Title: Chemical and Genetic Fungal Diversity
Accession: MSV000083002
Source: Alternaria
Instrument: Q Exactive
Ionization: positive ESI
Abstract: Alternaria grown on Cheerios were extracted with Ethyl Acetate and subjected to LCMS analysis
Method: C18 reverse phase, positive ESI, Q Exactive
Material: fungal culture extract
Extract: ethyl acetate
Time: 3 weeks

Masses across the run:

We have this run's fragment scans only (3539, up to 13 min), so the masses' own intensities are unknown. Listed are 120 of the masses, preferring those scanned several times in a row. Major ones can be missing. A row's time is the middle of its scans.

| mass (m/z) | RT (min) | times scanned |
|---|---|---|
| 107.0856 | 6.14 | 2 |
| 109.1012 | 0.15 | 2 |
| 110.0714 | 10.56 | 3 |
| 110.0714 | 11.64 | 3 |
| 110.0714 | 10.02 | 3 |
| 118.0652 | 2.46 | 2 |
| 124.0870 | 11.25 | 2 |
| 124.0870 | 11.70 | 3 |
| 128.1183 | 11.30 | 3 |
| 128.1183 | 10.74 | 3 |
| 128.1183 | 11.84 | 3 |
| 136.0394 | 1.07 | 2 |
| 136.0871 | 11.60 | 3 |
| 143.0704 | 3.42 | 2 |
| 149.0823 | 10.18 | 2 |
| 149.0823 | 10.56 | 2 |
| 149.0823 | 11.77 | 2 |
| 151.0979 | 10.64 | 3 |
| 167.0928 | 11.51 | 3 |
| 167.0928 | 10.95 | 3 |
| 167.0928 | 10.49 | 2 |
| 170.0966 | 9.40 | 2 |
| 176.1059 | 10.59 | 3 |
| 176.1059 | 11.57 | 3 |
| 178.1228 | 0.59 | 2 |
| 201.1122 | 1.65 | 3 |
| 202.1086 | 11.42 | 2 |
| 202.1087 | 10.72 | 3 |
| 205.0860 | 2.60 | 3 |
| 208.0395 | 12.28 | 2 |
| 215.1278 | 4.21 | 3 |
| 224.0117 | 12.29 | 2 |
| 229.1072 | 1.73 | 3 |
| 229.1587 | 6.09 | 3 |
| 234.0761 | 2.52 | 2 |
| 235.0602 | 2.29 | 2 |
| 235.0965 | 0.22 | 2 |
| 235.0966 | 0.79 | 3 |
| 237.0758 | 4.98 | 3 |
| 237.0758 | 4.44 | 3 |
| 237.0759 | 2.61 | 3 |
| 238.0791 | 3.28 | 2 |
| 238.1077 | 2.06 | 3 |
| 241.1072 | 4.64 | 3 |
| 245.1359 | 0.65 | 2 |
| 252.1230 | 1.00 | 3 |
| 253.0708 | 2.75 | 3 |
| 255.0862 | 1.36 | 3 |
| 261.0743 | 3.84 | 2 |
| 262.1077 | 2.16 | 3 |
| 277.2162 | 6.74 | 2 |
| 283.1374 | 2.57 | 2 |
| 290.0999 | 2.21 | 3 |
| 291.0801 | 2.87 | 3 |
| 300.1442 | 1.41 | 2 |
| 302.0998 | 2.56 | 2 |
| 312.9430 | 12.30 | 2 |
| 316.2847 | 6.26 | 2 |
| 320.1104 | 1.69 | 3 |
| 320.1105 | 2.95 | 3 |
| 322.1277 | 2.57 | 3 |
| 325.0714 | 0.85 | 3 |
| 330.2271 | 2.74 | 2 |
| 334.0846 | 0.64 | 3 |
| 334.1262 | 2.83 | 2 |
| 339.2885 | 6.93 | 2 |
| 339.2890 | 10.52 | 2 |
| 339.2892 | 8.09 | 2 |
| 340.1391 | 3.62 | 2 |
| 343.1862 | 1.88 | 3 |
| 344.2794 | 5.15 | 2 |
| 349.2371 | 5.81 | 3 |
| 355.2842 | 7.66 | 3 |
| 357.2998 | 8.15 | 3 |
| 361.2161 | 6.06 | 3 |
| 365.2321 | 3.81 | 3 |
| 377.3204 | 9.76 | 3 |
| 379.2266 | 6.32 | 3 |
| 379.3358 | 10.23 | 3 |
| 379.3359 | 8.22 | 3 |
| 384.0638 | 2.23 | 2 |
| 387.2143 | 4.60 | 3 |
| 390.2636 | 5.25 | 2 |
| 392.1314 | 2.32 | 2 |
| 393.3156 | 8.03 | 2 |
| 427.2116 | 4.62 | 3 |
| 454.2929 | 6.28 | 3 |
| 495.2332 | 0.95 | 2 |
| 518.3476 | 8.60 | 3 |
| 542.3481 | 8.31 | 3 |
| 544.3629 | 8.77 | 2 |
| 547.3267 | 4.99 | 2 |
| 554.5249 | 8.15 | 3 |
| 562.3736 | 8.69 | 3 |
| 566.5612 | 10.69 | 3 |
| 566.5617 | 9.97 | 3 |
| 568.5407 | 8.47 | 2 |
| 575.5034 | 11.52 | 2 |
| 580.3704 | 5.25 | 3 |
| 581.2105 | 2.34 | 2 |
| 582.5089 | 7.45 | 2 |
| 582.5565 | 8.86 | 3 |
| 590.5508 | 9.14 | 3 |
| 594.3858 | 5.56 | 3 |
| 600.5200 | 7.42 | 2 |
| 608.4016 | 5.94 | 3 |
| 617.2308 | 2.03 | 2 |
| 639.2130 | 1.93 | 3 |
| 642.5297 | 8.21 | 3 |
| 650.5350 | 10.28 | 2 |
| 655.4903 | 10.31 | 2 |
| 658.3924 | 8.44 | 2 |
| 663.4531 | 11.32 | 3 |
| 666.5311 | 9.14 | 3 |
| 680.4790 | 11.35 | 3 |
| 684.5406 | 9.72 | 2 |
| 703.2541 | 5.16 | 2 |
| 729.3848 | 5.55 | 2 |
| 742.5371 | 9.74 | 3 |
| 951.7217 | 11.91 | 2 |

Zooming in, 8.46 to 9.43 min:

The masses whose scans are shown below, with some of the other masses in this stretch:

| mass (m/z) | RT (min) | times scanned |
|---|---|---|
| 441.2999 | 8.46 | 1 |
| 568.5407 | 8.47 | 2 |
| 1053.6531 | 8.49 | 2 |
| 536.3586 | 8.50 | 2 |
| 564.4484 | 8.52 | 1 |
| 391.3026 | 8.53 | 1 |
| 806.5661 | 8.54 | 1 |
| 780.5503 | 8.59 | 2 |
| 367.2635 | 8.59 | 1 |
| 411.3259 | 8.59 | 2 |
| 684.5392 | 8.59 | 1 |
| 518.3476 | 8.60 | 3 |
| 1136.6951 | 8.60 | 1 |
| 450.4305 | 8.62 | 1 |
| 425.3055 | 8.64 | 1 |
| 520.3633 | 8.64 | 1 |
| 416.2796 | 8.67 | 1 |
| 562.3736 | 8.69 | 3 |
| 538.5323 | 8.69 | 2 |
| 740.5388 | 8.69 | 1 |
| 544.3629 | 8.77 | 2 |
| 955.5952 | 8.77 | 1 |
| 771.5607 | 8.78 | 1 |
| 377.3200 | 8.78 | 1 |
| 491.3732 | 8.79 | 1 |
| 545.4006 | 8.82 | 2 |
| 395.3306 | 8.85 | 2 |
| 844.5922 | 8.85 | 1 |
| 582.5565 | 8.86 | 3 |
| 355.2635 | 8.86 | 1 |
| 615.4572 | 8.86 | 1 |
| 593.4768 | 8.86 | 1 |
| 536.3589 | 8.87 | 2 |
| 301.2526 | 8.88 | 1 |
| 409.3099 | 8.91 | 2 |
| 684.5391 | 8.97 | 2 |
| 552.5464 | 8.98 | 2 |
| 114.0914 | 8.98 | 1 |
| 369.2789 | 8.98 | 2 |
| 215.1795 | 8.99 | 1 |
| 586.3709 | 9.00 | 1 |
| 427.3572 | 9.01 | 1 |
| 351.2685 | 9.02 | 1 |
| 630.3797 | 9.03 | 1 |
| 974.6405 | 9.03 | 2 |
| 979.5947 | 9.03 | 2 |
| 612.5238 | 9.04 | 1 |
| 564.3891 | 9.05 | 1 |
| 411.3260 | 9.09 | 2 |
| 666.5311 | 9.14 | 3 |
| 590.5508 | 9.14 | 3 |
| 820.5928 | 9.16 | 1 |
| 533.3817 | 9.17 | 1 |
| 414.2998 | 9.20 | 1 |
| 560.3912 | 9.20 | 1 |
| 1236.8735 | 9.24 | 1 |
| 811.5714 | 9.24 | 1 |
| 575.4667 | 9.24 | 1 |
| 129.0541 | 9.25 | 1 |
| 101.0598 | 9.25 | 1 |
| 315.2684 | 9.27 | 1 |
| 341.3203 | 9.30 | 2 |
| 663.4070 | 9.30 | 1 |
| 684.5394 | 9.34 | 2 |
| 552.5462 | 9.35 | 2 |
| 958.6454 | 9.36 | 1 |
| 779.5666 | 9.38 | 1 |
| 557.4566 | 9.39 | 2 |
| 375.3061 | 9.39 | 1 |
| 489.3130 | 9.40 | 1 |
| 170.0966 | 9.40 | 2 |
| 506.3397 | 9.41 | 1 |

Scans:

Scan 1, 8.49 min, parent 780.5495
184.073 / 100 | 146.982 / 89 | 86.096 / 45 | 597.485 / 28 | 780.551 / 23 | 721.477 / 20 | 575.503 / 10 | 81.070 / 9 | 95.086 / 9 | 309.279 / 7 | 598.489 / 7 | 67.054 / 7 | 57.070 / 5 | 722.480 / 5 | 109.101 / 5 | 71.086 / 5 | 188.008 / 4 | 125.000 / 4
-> The ion is C42H80NNaO8P+. Class: Glycerophospholipids.
Annotated peaks: 57.070 C4H9+ | 67.054 C5H7+ | 71.086 C5H11+ | 81.070 C6H9+ | 86.096 C5H12N+ | 95.086 C7H11+ | 109.101 C8H13+ | 146.982 C2H5NaO4P+ | 188.008 C4H8NNaO4P+ | 309.279 C20H37O2+ | 721.477 C39H71NaO8P+ (loss of C3H9N) | 780.551 precursor

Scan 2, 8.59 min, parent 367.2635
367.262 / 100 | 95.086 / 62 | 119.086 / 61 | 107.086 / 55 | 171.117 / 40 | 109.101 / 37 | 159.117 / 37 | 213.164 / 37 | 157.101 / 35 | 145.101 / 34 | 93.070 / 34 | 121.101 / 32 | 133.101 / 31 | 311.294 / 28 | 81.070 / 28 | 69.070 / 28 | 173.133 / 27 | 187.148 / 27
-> The ion is C25H35O2+. Class: Prenol lipids.
Annotated peaks: 69.070 C5H9+ | 81.070 C6H9+ | 93.070 C7H9+ | 95.086 C7H11+ | 107.086 C8H11+ | 109.101 C8H13+ | 119.086 C9H11+ | 133.101 C10H13+ | 145.101 C11H13+ | 157.101 C12H13+ | 159.117 C12H15+ | 171.117 C13H15+ (loss of C12H20O2) | 173.133 C13H17+ (loss of C12H18O2) | 187.148 C14H19+ (loss of C11H16O2) | 213.164 C16H21+ (loss of C9H14O2) | 367.262 precursor

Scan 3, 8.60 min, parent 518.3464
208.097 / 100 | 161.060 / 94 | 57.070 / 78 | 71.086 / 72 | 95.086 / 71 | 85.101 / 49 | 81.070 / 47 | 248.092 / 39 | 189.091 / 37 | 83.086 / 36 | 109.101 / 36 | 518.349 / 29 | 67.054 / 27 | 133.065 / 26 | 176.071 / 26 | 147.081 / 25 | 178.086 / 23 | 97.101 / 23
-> The ion is C30H48NO6+.
Annotated peaks: 57.070 C4H9+ | 67.054 C5H7+ | 71.086 C5H11+ | 81.070 C6H9+ | 83.086 C6H11+ | 85.101 C6H13+ | 95.086 C7H11+ | 97.101 C7H13+ | 109.101 C8H13+ | 133.065 C9H9O+ | 147.081 C10H11O+ | 161.060 C10H9O2+ | 176.071 C10H10NO2+ | 178.086 C10H12NO2+ | 189.091 C12H13O2+ | 208.097 C11H14NO3+ | 248.092 C13H14NO4+ | 518.349 precursor

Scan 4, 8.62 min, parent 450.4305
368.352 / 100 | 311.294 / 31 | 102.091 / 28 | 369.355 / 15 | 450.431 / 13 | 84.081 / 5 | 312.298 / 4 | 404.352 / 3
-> The ion is C29H56NO2+.
Annotated peaks: 84.081 C5H10N+ | 102.091 C5H12NO+ | 311.294 C20H39O2+ (loss of C9H17N) | 368.352 C23H46NO2+ (loss of C6H10) | 450.431 precursor

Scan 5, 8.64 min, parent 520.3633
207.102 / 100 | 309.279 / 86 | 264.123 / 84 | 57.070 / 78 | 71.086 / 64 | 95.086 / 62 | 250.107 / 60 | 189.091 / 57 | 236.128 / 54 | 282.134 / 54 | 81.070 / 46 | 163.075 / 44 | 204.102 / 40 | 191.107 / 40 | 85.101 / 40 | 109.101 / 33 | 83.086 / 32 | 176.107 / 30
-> The ion is C30H50NO6+.
Annotated peaks: 57.070 C4H9+ | 71.086 C5H11+ | 81.070 C6H9+ | 83.086 C6H11+ | 85.101 C6H13+ | 95.086 C7H11+ | 109.101 C8H13+ | 163.075 C10H11O2+ | 176.107 C11H14NO+ | 189.091 C12H13O2+ | 191.107 C12H15O2+ | 204.102 C12H14NO2+ | 207.102 C12H15O3+ | 236.128 C13H18NO3+ | 250.107 C13H16NO4+ | 264.123 C14H18NO4+ | 282.134 C14H20NO5+ | 309.279 C20H37O2+

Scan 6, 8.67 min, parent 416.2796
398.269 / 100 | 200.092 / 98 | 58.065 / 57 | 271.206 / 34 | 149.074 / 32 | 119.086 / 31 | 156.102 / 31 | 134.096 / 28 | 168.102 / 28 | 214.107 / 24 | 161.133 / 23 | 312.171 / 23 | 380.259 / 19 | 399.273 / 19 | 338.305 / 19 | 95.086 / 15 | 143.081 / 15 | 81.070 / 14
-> Ion C25H38NO4+, likely [M+H]+ of C25H37NO4; structure open.
Annotated peaks: 58.065 C3H8N+ | 81.070 C6H9+ | 95.086 C7H11+ | 119.086 C9H11+ | 134.096 C9H12N+ | 156.102 C8H14NO2+ | 161.133 C12H17+ | 168.102 C9H14NO2+ | 200.092 C9H14NO4+ | 214.107 C10H16NO4+ | 271.206 C19H27O+ (loss of C6H11NO3) | 380.259 C25H34NO2+ (loss of 2 H2O) | 398.269 C25H36NO3+ (loss of H2O)
Candidates for C25H37NO4 [M+H]+, with the chance of each: CC1CC(C)C2C(C=CC(C3(C)OC3C)C2C(=O)C2=C(O)C(C(C)C)N(C)C2=O)C1: 0.17 | not listed: 0.83

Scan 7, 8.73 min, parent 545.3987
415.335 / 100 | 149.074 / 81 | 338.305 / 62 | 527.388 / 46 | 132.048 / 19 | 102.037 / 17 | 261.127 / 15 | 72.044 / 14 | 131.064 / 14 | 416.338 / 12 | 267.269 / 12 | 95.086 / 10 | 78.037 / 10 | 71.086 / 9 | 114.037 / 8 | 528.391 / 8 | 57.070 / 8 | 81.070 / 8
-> Ion C29H57N2O5S+, likely [M+H]+ of C29H56N2O5S; structure open. Class: Fatty Acyls.
Annotated peaks: 57.070 C4H9+ | 71.086 C5H11+ | 72.044 C3H6NO+ | 78.037 C2H8NS+ | 81.070 C6H9+ | 95.086 C7H11+ | 102.037 C4H8NS+ | 114.037 C5H8NS+ | 131.064 C5H11N2S+ | 132.048 C5H10NOS+ | 149.074 C5H13N2OS+ | 267.269 C18H35O+ | 338.305 C21H40NO2+ | 415.335 C23H47N2O2S+ (loss of C6H10O3) | 527.388 C29H55N2O4S+ (loss of H2O)
Candidates for C29H56N2O5S [M+H]+, with the chance of each: CCCCCCCCCCCCCCCCCC(=O)SCCNC(=O)CCNC(=O)C(O)C(C)(C)CO (in silico): 0.21 | not listed: 0.79

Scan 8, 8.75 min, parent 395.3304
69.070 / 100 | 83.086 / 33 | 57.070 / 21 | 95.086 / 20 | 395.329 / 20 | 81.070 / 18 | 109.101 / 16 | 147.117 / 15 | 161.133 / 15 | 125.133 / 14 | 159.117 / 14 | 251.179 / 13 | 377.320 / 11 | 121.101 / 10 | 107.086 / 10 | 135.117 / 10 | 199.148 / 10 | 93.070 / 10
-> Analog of ergocalciferol (C=C1CCC(O)CC1=CC=C1CCCC2(C)C1CCC2C(C)C=CC(C)C(C)C); mass difference -2.0157, -H2. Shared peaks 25, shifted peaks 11. Likely C28H42O, observed as [M+H]+. Probably two fewer hydrogens (one more ring or double bond); the site is not known. The formula is firmer than the structure.
Annotated peaks: 57.070 C4H9+ | 69.070 C5H9+ | 81.070 C6H9+ | 83.086 C6H11+ | 93.070 C7H9+ | 95.086 C7H11+ | 107.086 C8H11+ | 109.101 C8H13+ | 125.133 C9H17+ | 135.117 C10H15+ | 147.117 C11H15+ | 159.117 C12H15+ | 161.133 C12H17+ | 199.148 C15H19+ (loss of C13H24O) | 251.179 C19H23+ (loss of C9H20O) | 377.320 C28H41+ (loss of H2O) | 395.329 precursor

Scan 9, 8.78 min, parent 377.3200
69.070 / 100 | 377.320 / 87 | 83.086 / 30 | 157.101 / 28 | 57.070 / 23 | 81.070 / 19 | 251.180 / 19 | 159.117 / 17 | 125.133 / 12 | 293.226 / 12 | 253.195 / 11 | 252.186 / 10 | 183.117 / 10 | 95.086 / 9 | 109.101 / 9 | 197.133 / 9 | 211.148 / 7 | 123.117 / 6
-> Comes out with scan 8, and together they fit one molecule, C28H42O, as [M+H]+ there and [M+H-H2O]+ here. So this ion is probably C28H41+.
Annotated peaks: 57.070 C4H9+ | 69.070 C5H9+ | 81.070 C6H9+ | 83.086 C6H11+ | 95.086 C7H11+ | 109.101 C8H13+ | 123.117 C9H15+ | 125.133 C9H17+ | 157.101 C12H13+ | 159.117 C12H15+ | 183.117 C14H15+ (loss of C14H26) | 197.133 C15H17+ (loss of C13H24) | 211.148 C16H19+ (loss of C12H22) | 251.180 C19H23+ (loss of C9H18) | 252.186 C19H24+• | 253.195 C19H25+ (loss of C9H16) | 293.226 C22H29+ (loss of C6H12) | 377.320 precursor

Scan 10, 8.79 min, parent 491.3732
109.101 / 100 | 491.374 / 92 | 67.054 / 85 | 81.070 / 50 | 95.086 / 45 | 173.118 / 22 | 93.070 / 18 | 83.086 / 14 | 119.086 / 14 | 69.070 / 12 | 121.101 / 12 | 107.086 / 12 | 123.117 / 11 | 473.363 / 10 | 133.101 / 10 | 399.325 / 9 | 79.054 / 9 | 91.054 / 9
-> The ion is C30H51O5+.
Annotated peaks: 67.054 C5H7+ | 69.070 C5H9+ | 79.054 C6H7+ | 81.070 C6H9+ | 83.086 C6H11+ | 91.054 C7H7+ | 93.070 C7H9+ | 95.086 C7H11+ | 107.086 C8H11+ | 109.101 C8H13+ | 119.086 C9H11+ | 123.117 C9H15+ | 133.101 C10H13+ | 173.118 C9H17O3+ | 399.325 C27H43O2+ (loss of C3H8O3) | 473.363 C30H49O4+ (loss of H2O) | 491.374 precursor

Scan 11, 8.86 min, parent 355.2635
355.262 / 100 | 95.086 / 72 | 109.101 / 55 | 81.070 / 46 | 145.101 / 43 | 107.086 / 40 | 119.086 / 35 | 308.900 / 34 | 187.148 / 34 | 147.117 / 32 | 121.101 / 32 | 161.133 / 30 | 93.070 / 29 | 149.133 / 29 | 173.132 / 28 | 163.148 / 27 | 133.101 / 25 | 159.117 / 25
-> Ion C24H35O2+, likely [M+H-2H2O]+ of C24H38O4; structure open.
Annotated peaks: 81.070 C6H9+ | 93.070 C7H9+ | 95.086 C7H11+ | 107.086 C8H11+ | 109.101 C8H13+ | 119.086 C9H11+ | 133.101 C10H13+ | 145.101 C11H13+ | 147.117 C11H15+ | 149.133 C11H17+ | 159.117 C12H15+ (loss of C12H20O2) | 161.133 C12H17+ (loss of C12H18O2) | 163.148 C12H19+ (loss of C12H16O2) | 173.132 C13H17+ (loss of C11H18O2) | 187.148 C14H19+ (loss of C10H16O2) | 355.262 precursor

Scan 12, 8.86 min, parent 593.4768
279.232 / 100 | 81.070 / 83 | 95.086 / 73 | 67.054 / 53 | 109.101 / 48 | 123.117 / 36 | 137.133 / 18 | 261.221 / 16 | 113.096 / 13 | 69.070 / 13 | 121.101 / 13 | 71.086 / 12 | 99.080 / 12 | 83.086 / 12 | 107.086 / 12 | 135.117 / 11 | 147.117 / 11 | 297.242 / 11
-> The ion is C36H65O6+.
Annotated peaks: 67.054 C5H7+ | 69.070 C5H9+ | 71.086 C5H11+ | 81.070 C6H9+ | 83.086 C6H11+ | 95.086 C7H11+ | 99.080 C6H11O+ | 107.086 C8H11+ | 109.101 C8H13+ | 113.096 C7H13O+ | 123.117 C9H15+ | 135.117 C10H15+ | 137.133 C10H17+ | 147.117 C11H15+ | 261.221 C18H29O+ | 279.232 C18H31O2+ | 297.242 C18H33O3+

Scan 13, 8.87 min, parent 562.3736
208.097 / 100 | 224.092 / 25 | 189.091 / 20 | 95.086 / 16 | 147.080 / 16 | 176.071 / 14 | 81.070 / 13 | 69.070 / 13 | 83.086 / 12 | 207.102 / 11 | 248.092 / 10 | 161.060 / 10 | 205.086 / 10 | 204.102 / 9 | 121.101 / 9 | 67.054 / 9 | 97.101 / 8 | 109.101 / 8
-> The ion is C32H52NO7+.
Annotated peaks: 67.054 C5H7+ | 69.070 C5H9+ | 81.070 C6H9+ | 83.086 C6H11+ | 95.086 C7H11+ | 97.101 C7H13+ | 109.101 C8H13+ | 147.080 C10H11O+ | 161.060 C10H9O2+ | 176.071 C10H10NO2+ | 189.091 C12H13O2+ | 204.102 C12H14NO2+ | 205.086 C12H13O3+ | 207.102 C12H15O3+ | 208.097 C11H14NO3+ | 224.092 C11H14NO4+ | 248.092 C13H14NO4+

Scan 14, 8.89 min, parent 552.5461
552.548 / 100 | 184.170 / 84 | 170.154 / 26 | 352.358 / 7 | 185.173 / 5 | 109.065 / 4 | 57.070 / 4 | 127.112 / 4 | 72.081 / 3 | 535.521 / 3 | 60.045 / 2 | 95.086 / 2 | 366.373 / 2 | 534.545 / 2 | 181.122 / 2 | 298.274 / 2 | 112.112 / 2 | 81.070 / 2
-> Ion C34H70N3O2+, likely [M+H]+ of C34H69N3O2; structure open. Class: Fatty Acyls.
Annotated peaks: 57.070 C4H9+ | 72.081 C4H10N+ | 109.065 C7H9O+ | 127.112 C8H15O+ | 170.154 C10H20NO+ | 184.170 C11H22NO+ | 352.358 C23H46NO+ | 552.548 precursor

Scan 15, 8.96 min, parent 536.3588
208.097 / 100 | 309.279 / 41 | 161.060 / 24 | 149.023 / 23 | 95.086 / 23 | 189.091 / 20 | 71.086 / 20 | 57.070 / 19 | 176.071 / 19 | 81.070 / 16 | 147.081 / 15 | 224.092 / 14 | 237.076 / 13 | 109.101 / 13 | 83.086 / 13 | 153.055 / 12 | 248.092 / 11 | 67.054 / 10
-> Ion C30H50NO7+, likely [M+H]+ of C30H49NO7; structure open.
Annotated peaks: 57.070 C4H9+ | 67.054 C5H7+ | 71.086 C5H11+ | 81.070 C6H9+ | 83.086 C6H11+ | 95.086 C7H11+ | 109.101 C8H13+ | 147.081 C10H11O+ | 149.023 C8H5O3+ | 153.055 C8H9O3+ | 161.060 C10H9O2+ | 176.071 C10H10NO2+ | 189.091 C12H13O2+ | 208.097 C11H14NO3+ | 224.092 C11H14NO4+ | 237.076 C12H13O5+ | 248.092 C13H14NO4+ | 309.279 C20H37O2+

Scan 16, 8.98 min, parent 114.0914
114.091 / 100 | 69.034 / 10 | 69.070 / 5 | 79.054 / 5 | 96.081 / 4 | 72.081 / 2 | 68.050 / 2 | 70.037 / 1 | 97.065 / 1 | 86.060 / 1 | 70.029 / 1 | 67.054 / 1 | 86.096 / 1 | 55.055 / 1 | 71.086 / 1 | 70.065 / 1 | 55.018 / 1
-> The ion is C6H12NO+.
Annotated peaks: 55.018 C3H3O+ (loss of C3H9N) | 55.055 C4H7+ (loss of C2H5NO) | 67.054 C5H7+ (loss of CH5NO) | 68.050 C4H6N+ (loss of C2H6O) | 69.034 C4H5O+ (loss of C2H7N) | 69.070 C5H9+ (loss of CH3NO) | 70.029 C3H4NO+ (loss of C3H8) | 70.065 C4H8N+ (loss of C2H4O) | 71.086 C5H11+ (loss of HNCO) | 72.081 C4H10N+ (loss of C2H2O) | 79.054 C6H7+ (loss of H2O + NH3) | 86.060 C4H8NO+ (loss of C2H4) | 86.096 C5H12N+ (loss of CO) | 96.081 C6H10N+ (loss of H2O) | 97.065 C6H9O+ (loss of NH3) | 114.091 precursor

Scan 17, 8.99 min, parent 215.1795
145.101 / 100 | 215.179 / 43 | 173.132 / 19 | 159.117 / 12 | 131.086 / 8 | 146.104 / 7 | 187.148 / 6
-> The ion is C16H23+.
Annotated peaks: 131.086 C10H11+ (loss of C6H12) | 145.101 C11H13+ (loss of C5H10) | 159.117 C12H15+ (loss of C4H8) | 173.132 C13H17+ (loss of C3H6) | 187.148 C14H19+ (loss of C2H4) | 215.179 precursor

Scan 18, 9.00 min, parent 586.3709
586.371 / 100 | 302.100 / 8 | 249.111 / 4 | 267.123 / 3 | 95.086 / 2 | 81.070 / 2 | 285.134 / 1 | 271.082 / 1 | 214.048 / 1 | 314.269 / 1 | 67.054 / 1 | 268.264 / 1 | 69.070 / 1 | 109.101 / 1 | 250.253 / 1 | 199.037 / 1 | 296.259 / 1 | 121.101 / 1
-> Tentative composition C32H53NNaO7+. Another ion of the same compound would help confirm this.
Annotated peaks: 67.054 C5H7+ | 69.070 C5H9+ | 81.070 C6H9+ | 95.086 C7H11+ | 109.101 C8H13+ | 199.037 C10H8NaO3+ | 214.048 C10H9NNaO3+ | 250.253 C17H32N+ | 267.123 C14H19O5+ | 268.264 C17H34NO+ | 271.082 C12H15O7+ | 285.134 C14H21O6+ | 296.259 C18H34NO2+ | 302.100 C14H17NNaO5+ | 314.269 C18H36NO3+ | 586.371 precursor

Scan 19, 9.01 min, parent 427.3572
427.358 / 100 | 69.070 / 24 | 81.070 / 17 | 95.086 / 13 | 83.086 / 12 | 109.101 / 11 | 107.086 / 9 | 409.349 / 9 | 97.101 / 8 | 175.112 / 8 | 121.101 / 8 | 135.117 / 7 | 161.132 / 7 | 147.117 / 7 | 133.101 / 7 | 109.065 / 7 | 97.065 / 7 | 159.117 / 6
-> Ion C29H47O2+, likely [M+H]+ of C29H46O2; structure open. Class: Steroids and steroid derivatives.
Annotated peaks: 69.070 C5H9+ | 81.070 C6H9+ | 83.086 C6H11+ | 95.086 C7H11+ | 97.065 C6H9O+ | 97.101 C7H13+ | 107.086 C8H11+ | 109.065 C7H9O+ | 109.101 C8H13+ | 133.101 C10H13+ | 135.117 C10H15+ | 147.117 C11H15+ | 159.117 C12H15+ | 161.132 C12H17+ | 175.112 C12H15O+ | 427.358 precursor

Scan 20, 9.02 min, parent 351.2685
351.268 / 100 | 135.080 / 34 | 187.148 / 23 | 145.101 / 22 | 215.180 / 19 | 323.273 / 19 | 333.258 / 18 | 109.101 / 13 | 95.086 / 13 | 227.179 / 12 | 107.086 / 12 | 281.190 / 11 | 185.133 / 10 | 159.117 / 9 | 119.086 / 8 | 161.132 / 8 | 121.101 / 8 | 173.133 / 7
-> The ion is C25H35O+. Another ion of the same compound would help confirm this.
Annotated peaks: 95.086 C7H11+ | 107.086 C8H11+ | 109.101 C8H13+ | 119.086 C9H11+ | 135.080 C9H11O+ | 145.101 C11H13+ | 159.117 C12H15+ (loss of C13H20O) | 161.132 C12H17+ (loss of C13H18O) | 173.133 C13H17+ (loss of C12H18O) | 185.133 C14H17+ (loss of C11H18O) | 187.148 C14H19+ (loss of C11H16O) | 215.180 C16H23+ (loss of C9H12O) | 227.179 C17H23+ (loss of C8H12O) | 281.190 C20H25O+ (loss of C5H10) | 323.273 C24H35+ (loss of CO) | 333.258 C25H33+ (loss of H2O) | 351.268 precursor

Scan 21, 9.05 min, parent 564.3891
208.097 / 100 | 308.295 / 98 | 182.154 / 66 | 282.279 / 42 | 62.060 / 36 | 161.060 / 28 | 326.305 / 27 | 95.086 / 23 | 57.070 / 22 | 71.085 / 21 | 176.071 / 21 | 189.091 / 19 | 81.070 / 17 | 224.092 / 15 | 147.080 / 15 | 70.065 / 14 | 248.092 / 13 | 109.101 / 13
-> Tentative composition C32H54NO7+.
Annotated peaks: 57.070 C4H9+ | 62.060 C2H8NO+ | 70.065 C4H8N+ | 71.085 C5H11+ | 81.070 C6H9+ | 95.086 C7H11+ | 109.101 C8H13+ | 147.080 C10H11O+ | 161.060 C10H9O2+ | 176.071 C10H10NO2+ | 182.154 C11H20NO+ | 189.091 C12H13O2+ | 208.097 C11H14NO3+ | 224.092 C11H14NO4+ | 248.092 C13H14NO4+ | 282.279 C18H36NO+ | 308.295 C20H38NO+ | 326.305 C20H40NO2+

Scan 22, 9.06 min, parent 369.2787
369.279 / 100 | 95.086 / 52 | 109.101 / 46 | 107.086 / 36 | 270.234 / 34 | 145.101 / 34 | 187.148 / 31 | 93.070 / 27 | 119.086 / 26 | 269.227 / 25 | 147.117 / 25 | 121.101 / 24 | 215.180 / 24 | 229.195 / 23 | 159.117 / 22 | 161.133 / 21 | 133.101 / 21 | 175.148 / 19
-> The ion is C25H37O2+. Class: Prenol lipids.
Annotated peaks: 93.070 C7H9+ | 95.086 C7H11+ | 107.086 C8H11+ | 109.101 C8H13+ | 119.086 C9H11+ | 133.101 C10H13+ | 145.101 C11H13+ | 147.117 C11H15+ | 159.117 C12H15+ | 161.133 C12H17+ | 175.148 C13H19+ (loss of C12H18O2) | 187.148 C14H19+ (loss of C11H18O2) | 215.180 C16H23+ (loss of C9H14O2) | 229.195 C17H25+ (loss of C8H12O2) | 269.227 C20H29+ (loss of C5H8O2) | 270.234 C20H30+• | 369.279 precursor

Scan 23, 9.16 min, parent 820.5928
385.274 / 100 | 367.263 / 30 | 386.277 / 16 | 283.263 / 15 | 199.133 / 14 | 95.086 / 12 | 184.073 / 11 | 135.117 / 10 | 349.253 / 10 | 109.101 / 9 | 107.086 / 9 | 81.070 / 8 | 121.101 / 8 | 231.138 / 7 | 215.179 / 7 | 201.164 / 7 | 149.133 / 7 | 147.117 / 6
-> Ion C47H82NO10+, likely [M+NH4]+ of C47H78O10; structure open.
Annotated peaks: 81.070 C6H9+ | 95.086 C7H11+ | 107.086 C8H11+ | 109.101 C8H13+ | 135.117 C10H15+ | 147.117 C11H15+ | 149.133 C11H17+ | 199.133 C11H19O3+ | 201.164 C15H21+ | 215.179 C16H23+ | 231.138 C15H19O2+ | 283.263 C18H35O2+ | 349.253 C25H33O+ | 367.263 C25H35O2+ | 385.274 C25H37O3+

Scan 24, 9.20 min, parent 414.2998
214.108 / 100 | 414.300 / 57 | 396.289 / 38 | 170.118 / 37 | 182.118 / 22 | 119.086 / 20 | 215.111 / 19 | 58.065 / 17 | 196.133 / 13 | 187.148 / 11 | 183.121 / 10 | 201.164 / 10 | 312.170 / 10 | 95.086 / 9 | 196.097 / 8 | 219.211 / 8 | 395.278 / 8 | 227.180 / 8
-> Ion C26H40NO3+, likely [M+H]+ of C26H39NO3; structure open.
Annotated peaks: 58.065 C3H8N+ | 95.086 C7H11+ | 119.086 C9H11+ | 170.118 C9H16NO2+ | 182.118 C10H16NO2+ | 187.148 C14H19+ | 196.097 C10H14NO3+ | 196.133 C11H18NO2+ | 201.164 C15H21+ | 219.211 C16H27+ (loss of C10H13NO3) | 227.180 C17H23+ (loss of C9H17NO3) | 396.289 C26H38NO2+ (loss of H2O) | 414.300 precursor
Candidates for C26H39NO3 [M+H]+, with the chance of each: CC=C(C)C1C=CC2CC(C)CC(C)C2C1C(O)=C1C(=O)C(C(C)CC)N(C)C1=O: 0.28 | Trichobotrysin E, CC=C(C)C1C(C)=CC2CCCC(C)C2C1C(O)=C1C(=O)C(C(C)CC)N(C)C1=O: 0.17 | not listed: 0.55

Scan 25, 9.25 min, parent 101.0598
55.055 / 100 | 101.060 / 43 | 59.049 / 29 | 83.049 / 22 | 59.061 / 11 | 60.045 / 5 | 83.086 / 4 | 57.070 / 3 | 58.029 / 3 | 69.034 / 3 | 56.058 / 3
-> The ion is C5H9O2+. Class: Lactones. Possibly formed in the source.
Annotated peaks: 55.055 C4H7+ (loss of CH2O2) | 59.049 C3H7O+ (loss of C2H2O) | 83.049 C5H7O+ (loss of H2O) | 101.060 precursor

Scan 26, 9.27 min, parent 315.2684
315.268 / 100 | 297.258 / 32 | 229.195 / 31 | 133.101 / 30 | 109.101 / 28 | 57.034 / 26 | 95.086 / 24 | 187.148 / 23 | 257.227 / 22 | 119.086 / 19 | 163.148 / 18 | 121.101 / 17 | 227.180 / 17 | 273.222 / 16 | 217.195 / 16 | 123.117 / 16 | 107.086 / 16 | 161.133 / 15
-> The ion is C22H35O+.
Annotated peaks: 57.034 C3H5O+ | 95.086 C7H11+ | 107.086 C8H11+ | 109.101 C8H13+ | 119.086 C9H11+ (loss of C13H24O) | 123.117 C9H15+ (loss of C13H20O) | 133.101 C10H13+ (loss of C12H22O) | 161.133 C12H17+ (loss of C10H18O) | 163.148 C12H19+ (loss of C10H16O) | 187.148 C14H19+ (loss of C8H16O) | 217.195 C16H25+ (loss of C6H10O) | 227.180 C17H23+ (loss of C5H12O) | 229.195 C17H25+ (loss of C5H10O) | 257.227 C19H29+ (loss of C3H6O) | 273.222 C19H29O+ (loss of C3H6) | 297.258 C22H33+ (loss of H2O) | 315.268 precursor
Candidates for C22H34O [M+H]+, with the chance of each: C=CC1(C)CC=C2C(CCC3C(C)(C(=O)CC)CCCC23C)C1: 0.12 | not listed: 0.88

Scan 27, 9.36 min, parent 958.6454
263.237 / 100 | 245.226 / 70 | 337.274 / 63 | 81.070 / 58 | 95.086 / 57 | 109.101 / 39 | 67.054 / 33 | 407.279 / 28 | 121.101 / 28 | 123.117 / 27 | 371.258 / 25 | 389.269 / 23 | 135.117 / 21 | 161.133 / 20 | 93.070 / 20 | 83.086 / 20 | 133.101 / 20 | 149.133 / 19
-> digalactosyldiacylglycerol; DGDG 18:2_18:2; C51H88O15; [M+NH4]+. Double-bond positions are not determined.
Annotated peaks: 67.054 C5H7+ | 81.070 C6H9+ | 83.086 C6H11+ | 93.070 C7H9+ | 95.086 C7H11+ | 109.101 C8H13+ | 123.117 C9H15+ | 133.101 C10H13+ | 135.117 C10H15+ | 149.133 C11H17+ | 161.133 C12H17+ | 245.226 C18H29+ | 263.237 C18H31O+ | 337.274 C21H37O3+ | 371.258 C24H35O3+ | 389.269 C24H37O4+ | 407.279 C24H39O5+

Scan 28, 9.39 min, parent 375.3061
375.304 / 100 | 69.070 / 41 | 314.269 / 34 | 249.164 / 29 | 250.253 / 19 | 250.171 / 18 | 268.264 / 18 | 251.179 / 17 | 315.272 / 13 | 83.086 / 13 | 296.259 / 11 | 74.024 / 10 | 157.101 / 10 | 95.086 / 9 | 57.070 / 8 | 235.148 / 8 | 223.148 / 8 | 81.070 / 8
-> Tentative composition C28H39+.
Annotated peaks: 57.070 C4H9+ | 69.070 C5H9+ | 81.070 C6H9+ | 83.086 C6H11+ | 95.086 C7H11+ | 157.101 C12H13+ | 223.148 C17H19+ (loss of C11H20) | 235.148 C18H19+ (loss of C10H20) | 249.164 C19H21+ (loss of C9H18) | 250.171 C19H22+• | 251.179 C19H23+ (loss of C9H16) | 375.304 precursor

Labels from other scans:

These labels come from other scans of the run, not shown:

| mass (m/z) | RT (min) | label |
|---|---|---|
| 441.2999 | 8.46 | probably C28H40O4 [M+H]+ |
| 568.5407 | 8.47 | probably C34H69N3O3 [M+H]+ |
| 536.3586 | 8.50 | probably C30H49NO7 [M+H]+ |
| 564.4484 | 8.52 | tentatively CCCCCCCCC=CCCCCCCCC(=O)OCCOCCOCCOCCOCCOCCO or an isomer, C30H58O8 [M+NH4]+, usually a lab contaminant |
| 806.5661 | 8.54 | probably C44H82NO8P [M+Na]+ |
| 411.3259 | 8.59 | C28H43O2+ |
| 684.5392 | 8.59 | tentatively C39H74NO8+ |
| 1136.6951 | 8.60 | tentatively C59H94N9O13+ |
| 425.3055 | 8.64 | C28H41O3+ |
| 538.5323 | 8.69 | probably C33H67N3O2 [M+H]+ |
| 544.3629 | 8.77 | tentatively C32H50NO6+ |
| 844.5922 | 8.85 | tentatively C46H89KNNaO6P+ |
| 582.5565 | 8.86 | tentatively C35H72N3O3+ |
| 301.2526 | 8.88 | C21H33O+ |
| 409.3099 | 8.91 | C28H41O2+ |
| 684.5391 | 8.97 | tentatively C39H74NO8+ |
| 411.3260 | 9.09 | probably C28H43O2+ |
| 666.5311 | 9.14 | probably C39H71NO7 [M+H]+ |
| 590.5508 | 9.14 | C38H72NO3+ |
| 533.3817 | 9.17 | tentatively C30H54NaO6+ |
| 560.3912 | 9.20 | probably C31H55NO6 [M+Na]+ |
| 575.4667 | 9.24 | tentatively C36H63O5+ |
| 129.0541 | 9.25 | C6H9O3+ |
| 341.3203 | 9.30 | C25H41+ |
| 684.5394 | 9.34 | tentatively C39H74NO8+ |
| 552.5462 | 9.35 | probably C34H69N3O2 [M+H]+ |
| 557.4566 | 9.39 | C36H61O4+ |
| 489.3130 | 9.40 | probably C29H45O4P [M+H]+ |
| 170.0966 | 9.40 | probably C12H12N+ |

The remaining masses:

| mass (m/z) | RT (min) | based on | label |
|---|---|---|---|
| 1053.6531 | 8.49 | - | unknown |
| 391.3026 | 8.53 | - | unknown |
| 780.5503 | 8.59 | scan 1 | C42H80NNaO8P+ |
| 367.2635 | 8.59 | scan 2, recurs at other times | C25H35O2+ (perhaps background, or a peak's tail) |
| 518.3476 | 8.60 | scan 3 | C30H48NO6+ |
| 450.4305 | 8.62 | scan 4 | C29H56NO2+ |
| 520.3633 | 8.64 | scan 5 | C30H50NO6+ |
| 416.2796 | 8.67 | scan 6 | probably C25H37NO4 [M+H]+ |
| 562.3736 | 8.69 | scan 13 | C32H52NO7+ |
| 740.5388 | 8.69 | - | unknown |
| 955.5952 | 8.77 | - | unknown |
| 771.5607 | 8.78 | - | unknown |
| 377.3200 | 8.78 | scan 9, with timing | probably [M+H-H2O]+ of the molecule that gives 395.3306 (C28H42O) |
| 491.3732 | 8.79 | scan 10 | C30H51O5+ |
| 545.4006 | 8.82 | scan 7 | probably C29H56N2O5S [M+H]+ |
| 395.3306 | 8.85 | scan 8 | probably C28H42O [M+H]+ |
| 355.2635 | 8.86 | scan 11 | probably C24H38O4 [M+H-2H2O]+ |
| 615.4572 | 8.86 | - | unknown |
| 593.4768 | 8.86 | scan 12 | C36H65O6+ |
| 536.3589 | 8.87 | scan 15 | probably C30H49NO7 [M+H]+ |
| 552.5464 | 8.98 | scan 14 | probably C34H69N3O2 [M+H]+ |
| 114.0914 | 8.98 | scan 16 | C6H12NO+ |
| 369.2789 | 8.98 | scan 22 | C25H37O2+ |
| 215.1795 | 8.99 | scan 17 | C16H23+ |
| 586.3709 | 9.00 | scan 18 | tentatively C32H53NNaO7+ |
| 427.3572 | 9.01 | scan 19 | probably C29H46O2 [M+H]+ |
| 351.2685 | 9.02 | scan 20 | probably C25H35O+ |
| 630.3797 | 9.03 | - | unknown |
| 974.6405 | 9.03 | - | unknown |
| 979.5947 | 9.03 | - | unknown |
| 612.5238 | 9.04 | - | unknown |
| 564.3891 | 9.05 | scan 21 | tentatively C32H54NO7+ |
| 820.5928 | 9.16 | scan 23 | probably C47H78O10 [M+NH4]+ |
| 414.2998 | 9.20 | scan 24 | probably C26H39NO3 [M+H]+ |
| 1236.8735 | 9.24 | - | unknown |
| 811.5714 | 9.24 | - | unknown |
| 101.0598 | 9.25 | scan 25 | C5H9O2+ |
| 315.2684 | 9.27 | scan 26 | C22H35O+ |
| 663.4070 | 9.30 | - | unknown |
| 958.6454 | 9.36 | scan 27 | DGDG 18:2_18:2, C51H88O15 [M+NH4]+ |
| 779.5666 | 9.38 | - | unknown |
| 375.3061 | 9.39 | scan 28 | tentatively C28H39+ |
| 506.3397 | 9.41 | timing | probably [M+NH4]+ of the molecule that gives 489.3130 (C29H45O4P) |

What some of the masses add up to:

- At 8.85 min, 2 masses probably come from one molecule, C28H42O: 395.3306 [M+H]+ and 377.3200 [M+H-H2O]+.
- At 9.40 min, 2 masses probably come from one molecule, C29H45O4P: 489.3130 [M+H]+ and 506.3397 [M+NH4]+.